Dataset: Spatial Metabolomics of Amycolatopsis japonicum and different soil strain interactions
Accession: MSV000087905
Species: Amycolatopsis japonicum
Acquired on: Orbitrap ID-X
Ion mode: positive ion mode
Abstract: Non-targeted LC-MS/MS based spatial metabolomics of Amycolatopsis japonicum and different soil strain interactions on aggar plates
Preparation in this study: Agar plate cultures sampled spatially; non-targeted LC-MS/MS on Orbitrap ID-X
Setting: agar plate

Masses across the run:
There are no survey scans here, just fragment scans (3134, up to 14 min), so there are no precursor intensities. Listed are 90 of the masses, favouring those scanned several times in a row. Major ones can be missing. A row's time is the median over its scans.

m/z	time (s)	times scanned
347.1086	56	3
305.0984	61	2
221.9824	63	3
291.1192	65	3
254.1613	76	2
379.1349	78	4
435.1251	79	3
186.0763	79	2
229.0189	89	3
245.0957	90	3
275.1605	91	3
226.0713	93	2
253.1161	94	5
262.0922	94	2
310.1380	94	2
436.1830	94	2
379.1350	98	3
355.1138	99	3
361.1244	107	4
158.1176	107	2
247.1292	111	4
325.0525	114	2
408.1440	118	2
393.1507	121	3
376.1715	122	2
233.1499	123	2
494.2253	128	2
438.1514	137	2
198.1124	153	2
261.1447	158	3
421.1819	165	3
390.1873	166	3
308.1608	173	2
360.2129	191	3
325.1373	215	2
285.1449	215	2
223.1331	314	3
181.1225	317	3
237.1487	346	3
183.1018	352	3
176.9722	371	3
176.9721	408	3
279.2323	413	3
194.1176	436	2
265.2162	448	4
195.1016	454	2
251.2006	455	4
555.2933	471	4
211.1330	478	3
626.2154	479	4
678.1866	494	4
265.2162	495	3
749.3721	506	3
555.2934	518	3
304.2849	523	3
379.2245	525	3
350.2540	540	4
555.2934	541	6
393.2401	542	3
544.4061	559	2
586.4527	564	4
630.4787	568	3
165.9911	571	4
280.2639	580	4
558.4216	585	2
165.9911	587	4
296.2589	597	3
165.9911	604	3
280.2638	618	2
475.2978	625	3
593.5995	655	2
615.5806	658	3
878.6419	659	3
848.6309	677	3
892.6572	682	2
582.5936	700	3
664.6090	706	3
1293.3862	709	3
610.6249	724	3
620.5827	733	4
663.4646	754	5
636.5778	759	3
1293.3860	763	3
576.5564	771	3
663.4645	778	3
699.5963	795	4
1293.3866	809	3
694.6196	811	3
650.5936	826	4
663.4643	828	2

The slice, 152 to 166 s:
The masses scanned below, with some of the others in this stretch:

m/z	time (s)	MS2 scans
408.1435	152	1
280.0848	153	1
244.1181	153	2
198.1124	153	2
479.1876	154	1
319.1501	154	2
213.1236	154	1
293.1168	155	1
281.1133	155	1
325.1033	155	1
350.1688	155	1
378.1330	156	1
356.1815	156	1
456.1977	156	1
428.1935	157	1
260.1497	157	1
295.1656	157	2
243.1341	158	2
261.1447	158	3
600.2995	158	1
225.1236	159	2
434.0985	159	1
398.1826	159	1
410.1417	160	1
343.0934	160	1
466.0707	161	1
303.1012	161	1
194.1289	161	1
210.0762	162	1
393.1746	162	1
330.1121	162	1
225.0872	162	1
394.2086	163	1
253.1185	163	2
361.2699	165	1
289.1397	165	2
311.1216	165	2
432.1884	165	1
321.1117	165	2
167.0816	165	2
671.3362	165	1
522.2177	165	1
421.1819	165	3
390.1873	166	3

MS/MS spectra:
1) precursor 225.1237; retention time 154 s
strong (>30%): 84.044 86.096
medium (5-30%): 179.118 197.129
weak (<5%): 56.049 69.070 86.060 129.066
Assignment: Composition C11H17N2O3+; not identified further.
Peak assignments: m/z 84.044 C4H6NO+ (loss of C7H11NO2); m/z 86.096 C5H12N+ (loss of C6H5NO3); m/z 129.066 C5H9N2O2+ (loss of C6H8O); m/z 179.118 C10H15N2O+ (loss of CH2O2); m/z 197.129 C10H17N2O2+ (loss of CO)
Candidates, with the chance of each: Pyroglutamylleucine, CC(C)CC(NC(=O)C1CCC(=O)N1)C(=O)O as [M+H-H2O]+ (0.14); CC(C)CC1NC(=O)C(CCC(=O)O)NC1=O as [M+H-H2O]+ (0.13); CC(C)CC1NC(=O)C2CC(=O)CN2C1=O as [M+H]+ (in silico) (0.03); not listed (0.70)

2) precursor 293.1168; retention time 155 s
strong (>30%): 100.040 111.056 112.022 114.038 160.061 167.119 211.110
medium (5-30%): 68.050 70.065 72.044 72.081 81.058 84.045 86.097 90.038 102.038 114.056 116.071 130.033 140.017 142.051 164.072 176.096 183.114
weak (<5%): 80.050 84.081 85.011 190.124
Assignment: C11H21N2O5S+; most likely C11H20N2O5S as [M+H]+. No structure assigned. Class: Carboxylic acids and derivatives. A better scan would help confirm this.
Peak assignments: m/z 68.050 C4H6N+; m/z 70.065 C4H8N+; m/z 72.044 C3H6NO+; m/z 72.081 C4H10N+; m/z 84.045 C4H6NO+; m/z 84.081 C5H10N+; m/z 85.011 C4H5S+; m/z 86.097 C5H12N+; m/z 90.038 C3H8NS+; m/z 100.040 C4H6NO2+ (loss of C7H15NO3S); m/z 102.038 C4H8NS+ (loss of C7H13NO5); m/z 111.056 C5H7N2O+ (loss of C6H14O4S); m/z 112.022 C5H6NS+ (loss of C6H15NO5); m/z 114.038 C5H8NS+ (loss of C6H13NO5); m/z 114.056 C5H8NO2+ (loss of C6H13NO3S); m/z 116.071 C5H10NO2+ (loss of C6H11NO3S); m/z 130.033 C5H8NOS+ (loss of C6H13NO4); m/z 140.017 C6H6NOS+; m/z 142.051 C6H8NO3+ (loss of C5H13NO2S)

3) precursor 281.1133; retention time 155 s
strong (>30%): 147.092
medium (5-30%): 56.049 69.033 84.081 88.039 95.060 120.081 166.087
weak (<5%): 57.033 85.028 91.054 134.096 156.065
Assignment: [M+H]+ of C13H16N2O5; a weak lead is Asp-Phe, NC(CC(=O)O)C(=O)NC(Cc1ccccc1)C(=O)O or something close to it. Class: Carboxylic acids and derivatives.
Peak assignments: m/z 56.049 C3H6N+; m/z 69.033 C4H5O+; m/z 84.081 C5H10N+ (loss of C8H7NO5); m/z 88.039 C3H6NO2+ (loss of C10H11NO3); m/z 95.060 C5H7N2+ (loss of C8H10O5); m/z 120.081 C8H10N+ (loss of C5H7NO5); m/z 147.092 C9H11N2+ (loss of C4H6O5); m/z 166.087 C9H12NO2+ (loss of C4H5NO3)

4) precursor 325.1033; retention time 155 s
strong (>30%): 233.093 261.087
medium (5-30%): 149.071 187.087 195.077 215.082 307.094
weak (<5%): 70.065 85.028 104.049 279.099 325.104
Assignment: C14H17N2O7+; most likely C14H16N2O7 as [M+H]+. No structure assigned. Class: Carboxylic acids and derivatives.
Peak assignments: m/z 85.028 C4H5O2+; m/z 104.049 C7H6N+; m/z 149.071 C8H9N2O+ (loss of C6H8O6); m/z 187.087 C11H11N2O+ (loss of C3H6O6); m/z 195.077 C9H11N2O3+ (loss of C5H6O4); m/z 215.082 C12H11N2O2+ (loss of C2H6O5); m/z 233.093 C12H13N2O3+ (loss of C2H4O4); m/z 261.087 C13H13N2O4+ (loss of CH2O2 + H2O); m/z 307.094 C14H15N2O6+ (loss of H2O); m/z 325.104 C14H17N2O7+ precursor

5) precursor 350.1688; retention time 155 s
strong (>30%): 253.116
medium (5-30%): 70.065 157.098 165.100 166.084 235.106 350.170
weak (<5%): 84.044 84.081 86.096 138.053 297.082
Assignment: C15H25N3NaO5+; most likely C15H25N3O5 as [M+Na]+. No structure assigned. Class: Carboxylic acids and derivatives.
Peak assignments: m/z 70.065 C4H8N+; m/z 86.096 C5H12N+; m/z 157.098 C7H13N2O2+ (loss of C8H12NNaO3); m/z 165.100 C7H14N2NaO+ (loss of C8H11NO4); m/z 166.084 C7H13NNaO2+ (loss of C8H12N2O3); m/z 235.106 C10H16N2NaO3+ (loss of C5H9NO2); m/z 253.116 C10H18N2NaO4+ (loss of C5H7NO); m/z 350.170 C15H25N3NaO5+ precursor
Candidates for C15H25N3O5 [M+Na]+, with the chance of each: CC(=O)NCCCCC(NC(C)=O)C(=O)N1CCCC1C(=O)O (in silico) (0.17); not listed (0.83)

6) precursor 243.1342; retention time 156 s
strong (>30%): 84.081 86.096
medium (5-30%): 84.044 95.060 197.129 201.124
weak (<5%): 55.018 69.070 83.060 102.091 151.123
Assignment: C11H19N2O4+; most likely C11H18N2O4 as [M+H]+. No structure assigned.
Peak assignments: m/z 55.018 C3H3O+ (loss of C8H16N2O3); m/z 69.070 C5H9+ (loss of C6H10N2O4); m/z 84.044 C4H6NO+ (loss of C7H13NO3); m/z 84.081 C5H10N+ (loss of C6H9NO4); m/z 86.096 C5H12N+ (loss of C6H7NO4); m/z 95.060 C5H7N2+ (loss of C6H12O4); m/z 151.123 C9H15N2+ (loss of C2H4O4); m/z 197.129 C10H17N2O2+ (loss of CH2O2); m/z 201.124 C9H17N2O3+ (loss of C2H2O)

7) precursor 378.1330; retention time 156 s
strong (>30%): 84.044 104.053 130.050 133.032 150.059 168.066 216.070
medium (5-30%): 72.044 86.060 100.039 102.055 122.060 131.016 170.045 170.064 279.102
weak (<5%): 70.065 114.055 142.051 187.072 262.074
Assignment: C14H24N3O7S+; most likely C14H23N3O7S as [M+H]+. No structure assigned. Class: Carboxylic acids and derivatives.
Peak assignments: m/z 70.065 C4H8N+; m/z 72.044 C3H6NO+; m/z 84.044 C4H6NO+; m/z 86.060 C4H8NO+; m/z 100.039 C4H6NO2+; m/z 102.055 C4H8NO2+; m/z 104.053 C4H10NS+; m/z 122.060 C7H8NO+; m/z 130.050 C5H8NO3+; m/z 131.016 C5H7O2S+; m/z 133.032 C5H9O2S+; m/z 150.059 C5H12NO2S+; m/z 168.066 C8H10NO3+; m/z 170.045 C7H8NO4+; m/z 170.064 C8H12NOS+; m/z 216.070 C9H14NO3S+ (loss of C5H10N2O4); m/z 262.074 C10H16NO5S+ (loss of C4H8N2O2); m/z 279.102 C10H19N2O5S+ (loss of C4H5NO2)
Candidates for C14H23N3O7S [M+H]+, with the chance of each: CSCCC(NC(=O)CCC(NC(=O)CNC(C)=O)C(=O)O)C(=O)O (in silico) (0.19); not listed (0.81)

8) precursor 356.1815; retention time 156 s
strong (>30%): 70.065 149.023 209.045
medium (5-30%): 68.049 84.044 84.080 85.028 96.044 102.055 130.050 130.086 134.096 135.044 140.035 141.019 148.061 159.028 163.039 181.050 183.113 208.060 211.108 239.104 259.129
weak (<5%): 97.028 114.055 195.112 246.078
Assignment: C16H26N3O6+; most likely C16H25N3O6 as [M+H]+. No structure assigned.
Peak assignments: m/z 68.049 C4H6N+; m/z 70.065 C4H8N+; m/z 84.044 C4H6NO+; m/z 84.080 C5H10N+; m/z 85.028 C4H5O2+; m/z 96.044 C5H6NO+; m/z 102.055 C4H8NO2+; m/z 114.055 C5H8NO2+; m/z 130.050 C5H8NO3+; m/z 130.086 C6H12NO2+; m/z 134.096 C9H12N+; m/z 135.044 C8H7O2+; m/z 140.035 C6H6NO3+; m/z 148.061 C5H10NO4+; m/z 149.023 C8H5O3+; m/z 159.028 C6H7O5+ (loss of C10H19N3O); m/z 163.039 C9H7O3+ (loss of C7H19N3O3); m/z 181.050 C9H9O4+ (loss of C7H17N3O2); m/z 183.113 C9H15N2O2+ (loss of C7H11NO4); m/z 195.112 C10H15N2O2+ (loss of C6H11NO4); m/z 208.060 C10H10NO4+ (loss of C6H16N2O2); m/z 209.045 C10H9O5+ (loss of C6H17N3O); m/z 211.108 C10H15N2O3+ (loss of C6H11NO3); m/z 259.129 C11H19N2O5+ (loss of C5H7NO)

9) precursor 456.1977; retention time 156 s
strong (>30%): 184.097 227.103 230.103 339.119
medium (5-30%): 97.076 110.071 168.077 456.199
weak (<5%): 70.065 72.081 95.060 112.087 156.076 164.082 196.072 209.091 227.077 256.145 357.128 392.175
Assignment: Ranked ion formulas (unconfirmed): C20H30N3O9+ 0.62. If right, neutral C20H29N3O9, [M+H]+. Under C20H30N3O9+: fragments: 357.128 C15H21N2O8+, 339.119 C15H19N2O7+, 256.145 C15H18N3O+, 230.103 C10H16NO5+, 227.103 C10H15N2O4+, 184.097 C9H14NO3+, 168.077 C7H10N3O2+, 112.087 C5H10N3+, 110.071 C5H8N3+, 97.076 C5H9N2+, 72.081 C4H10N+, 70.065 C4H8N+.

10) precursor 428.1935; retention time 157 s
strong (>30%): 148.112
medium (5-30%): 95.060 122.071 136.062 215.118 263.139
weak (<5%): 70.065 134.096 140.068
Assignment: Ranked ion formulas (unconfirmed): C21H26N5O5+ 0.52. If right, neutral C21H25N5O5, [M+H]+. Under C21H26N5O5+: fragments: 263.139 C14H19N2O3+, 215.118 C13H15N2O+, 148.112 C10H14N+, 136.062 C5H6N5+, 122.071 C6H8N3+, 95.060 C5H7N2+.

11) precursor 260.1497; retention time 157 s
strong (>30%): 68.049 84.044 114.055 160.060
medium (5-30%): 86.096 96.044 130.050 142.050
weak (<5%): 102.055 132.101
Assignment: C12H22NO5+; most likely C12H21NO5 as [M+H]+. No structure assigned.
Peak assignments: m/z 68.049 C4H6N+ (loss of C8H16O5); m/z 84.044 C4H6NO+ (loss of C8H16O4); m/z 86.096 C5H12N+ (loss of C7H10O5); m/z 96.044 C5H6NO+ (loss of C7H16O4); m/z 102.055 C4H8NO2+ (loss of C8H14O3); m/z 114.055 C5H8NO2+ (loss of C7H14O3); m/z 130.050 C5H8NO3+ (loss of C7H14O2); m/z 142.050 C6H8NO3+ (loss of C6H14O2); m/z 160.060 C6H10NO4+ (loss of C6H12O)

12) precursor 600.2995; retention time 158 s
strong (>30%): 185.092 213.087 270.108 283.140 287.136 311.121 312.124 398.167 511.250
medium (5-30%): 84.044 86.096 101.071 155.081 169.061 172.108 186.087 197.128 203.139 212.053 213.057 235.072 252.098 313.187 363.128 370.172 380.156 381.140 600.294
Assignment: Small ions: 172.108 C7H14N3O2+, 169.061 C7H9N2O3+, 155.081 C7H11N2O2+, 101.071 C4H9N2O+, 86.096 C5H12N+, 84.044 C4H6NO+.

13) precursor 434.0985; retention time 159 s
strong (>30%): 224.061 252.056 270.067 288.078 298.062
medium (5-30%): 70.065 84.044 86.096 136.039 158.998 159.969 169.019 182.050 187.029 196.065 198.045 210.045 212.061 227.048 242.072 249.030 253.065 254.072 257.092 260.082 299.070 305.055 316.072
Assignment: Reads as iron adduct ion (FeC15H26N2O9+).

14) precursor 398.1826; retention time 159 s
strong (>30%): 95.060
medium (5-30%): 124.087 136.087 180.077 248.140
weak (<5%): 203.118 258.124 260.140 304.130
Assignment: C20H24N5O4+; most likely C20H23N5O4 as [M+H]+. No structure assigned.
Peak assignments: m/z 95.060 C5H7N2+; m/z 124.087 C6H10N3+; m/z 136.087 C7H10N3+; m/z 180.077 C8H10N3O2+; m/z 248.140 C13H18N3O2+ (loss of C7H6N2O2); m/z 260.140 C14H18N3O2+ (loss of C6H6N2O2); m/z 304.130 C15H18N3O4+ (loss of C5H6N2)

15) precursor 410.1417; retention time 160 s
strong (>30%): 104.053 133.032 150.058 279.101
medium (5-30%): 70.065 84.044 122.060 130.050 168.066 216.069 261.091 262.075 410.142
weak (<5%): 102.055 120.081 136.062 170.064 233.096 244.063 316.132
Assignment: [M+H]+ of C15H27N3O6S2; a weak lead is Glu-Met-Met, CSCCC(NC(=O)C(CCSC)NC(=O)C(N)CCC(=O)O)C(=O)O or something close to it. Class: Carboxylic acids and derivatives.
Peak assignments: m/z 70.065 C4H8N+; m/z 84.044 C4H6NO+; m/z 104.053 C4H10NS+; m/z 122.060 C7H8NO+; m/z 130.050 C5H8NO3+; m/z 133.032 C5H9O2S+; m/z 150.058 C5H12NO2S+; m/z 168.066 C8H10NO3+; m/z 170.064 C8H12NOS+; m/z 216.069 C9H14NO3S+ (loss of C6H14N2O3S); m/z 244.063 C10H14NO4S+ (loss of C5H14N2O2S); m/z 261.091 C10H17N2O4S+ (loss of C5H11NO2S); m/z 262.075 C10H16NO5S+ (loss of C5H12N2OS); m/z 279.101 C10H19N2O5S+ (loss of C5H9NOS); m/z 410.142 C15H28N3O6S2+ precursor

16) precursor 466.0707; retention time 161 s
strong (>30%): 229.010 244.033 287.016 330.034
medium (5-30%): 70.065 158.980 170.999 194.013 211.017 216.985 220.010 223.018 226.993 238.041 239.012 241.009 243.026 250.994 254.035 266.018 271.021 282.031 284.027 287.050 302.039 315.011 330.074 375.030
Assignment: Small ions: 70.065 C4H8N+.

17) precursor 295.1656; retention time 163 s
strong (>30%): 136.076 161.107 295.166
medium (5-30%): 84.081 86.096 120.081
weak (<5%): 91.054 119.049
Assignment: C15H23N2O4+; most likely C15H22N2O4 as [M+H]+. No structure assigned.
Peak assignments: m/z 84.081 C5H10N+; m/z 86.096 C5H12N+; m/z 120.081 C8H10N+ (loss of C7H13NO4); m/z 136.076 C8H10NO+ (loss of C7H13NO3); m/z 161.107 C10H13N2+ (loss of C5H10O4); m/z 295.166 C15H23N2O4+ precursor
Candidates for C15H22N2O4 [M+H]+, with the chance of each: Cc1cc2nc(C)n(CC(O)C(O)C(O)CO)c2cc1C (in silico) (0.16); not listed (0.84)

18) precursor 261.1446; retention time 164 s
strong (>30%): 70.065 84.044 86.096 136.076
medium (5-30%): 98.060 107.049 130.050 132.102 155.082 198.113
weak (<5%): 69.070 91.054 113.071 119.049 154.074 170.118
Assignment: Composition C11H21N2O5+; not identified further. Class: Carboxylic acids and derivatives.
Peak assignments: m/z 69.070 C5H9+ (loss of C6H12N2O5); m/z 70.065 C4H8N+ (loss of C7H13NO5); m/z 84.044 C4H6NO+ (loss of C7H15NO4); m/z 86.096 C5H12N+ (loss of C6H9NO5); m/z 98.060 C5H8NO+ (loss of C6H13NO4); m/z 107.049 C7H7O+; m/z 113.071 C5H9N2O+ (loss of C6H12O4); m/z 119.049 C8H7O+; m/z 130.050 C5H8NO3+ (loss of C6H13NO2); m/z 132.102 C6H14NO2+ (loss of C5H7NO3); m/z 136.076 C8H10NO+; m/z 155.082 C7H11N2O2+ (loss of C4H10O3); m/z 198.113 C10H16NO3+ (loss of CH5NO2)

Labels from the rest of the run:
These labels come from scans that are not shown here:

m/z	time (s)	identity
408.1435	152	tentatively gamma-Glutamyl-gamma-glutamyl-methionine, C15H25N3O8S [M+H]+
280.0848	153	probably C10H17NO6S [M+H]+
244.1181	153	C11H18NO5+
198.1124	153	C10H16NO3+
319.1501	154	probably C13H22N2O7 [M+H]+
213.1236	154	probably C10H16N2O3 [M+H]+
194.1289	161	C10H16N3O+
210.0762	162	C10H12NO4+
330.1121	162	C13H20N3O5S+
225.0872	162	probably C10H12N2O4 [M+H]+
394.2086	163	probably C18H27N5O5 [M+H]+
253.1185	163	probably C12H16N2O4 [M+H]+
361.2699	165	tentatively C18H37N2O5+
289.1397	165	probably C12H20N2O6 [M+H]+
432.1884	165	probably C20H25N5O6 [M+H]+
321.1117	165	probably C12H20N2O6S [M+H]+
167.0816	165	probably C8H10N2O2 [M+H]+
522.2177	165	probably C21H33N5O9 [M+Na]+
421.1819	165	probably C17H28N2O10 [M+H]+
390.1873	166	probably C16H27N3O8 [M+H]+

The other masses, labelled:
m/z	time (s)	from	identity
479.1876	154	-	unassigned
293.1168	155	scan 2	probably C11H20N2O5S [M+H]+
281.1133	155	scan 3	tentatively Asp-Phe or an isomer, C13H16N2O5 [M+H]+
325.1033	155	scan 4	probably C14H16N2O7 [M+H]+
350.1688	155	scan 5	probably C15H25N3O5 [M+Na]+
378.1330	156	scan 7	probably C14H23N3O7S [M+H]+
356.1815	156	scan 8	probably C16H25N3O6 [M+H]+
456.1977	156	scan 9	unassigned
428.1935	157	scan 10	unassigned
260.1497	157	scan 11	probably C12H21NO5 [M+H]+
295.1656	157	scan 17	probably C15H22N2O4 [M+H]+
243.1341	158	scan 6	probably C11H18N2O4 [M+H]+
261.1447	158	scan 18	C11H21N2O5+
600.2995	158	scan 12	unassigned
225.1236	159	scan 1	C11H17N2O3+
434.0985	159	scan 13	probably an iron adduct ion
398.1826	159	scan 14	probably C20H23N5O4 [M+H]+
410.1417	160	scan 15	tentatively Glu-Met-Met or an isomer, C15H27N3O6S2 [M+H]+
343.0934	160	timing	probably [M+Na]+ of the molecule that gives 321.1117 (C12H20N2O6S)
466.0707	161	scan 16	unassigned
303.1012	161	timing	probably [M+H-H2O]+ of the molecule that gives 321.1117 (C12H20N2O6S)
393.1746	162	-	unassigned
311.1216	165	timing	probably [M+Na]+ of the molecule that gives 289.1397 (C12H20N2O6)
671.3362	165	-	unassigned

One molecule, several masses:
- At 165 s, 2 masses probably come from one molecule, C12H20N2O6: 289.1397 [M+H]+ and 311.1216 [M+Na]+.
- At 165 s, 3 masses probably come from one molecule, C12H20N2O6S: 321.1117 [M+H]+, 343.0934 [M+Na]+ and 303.1012 [M+H-H2O]+.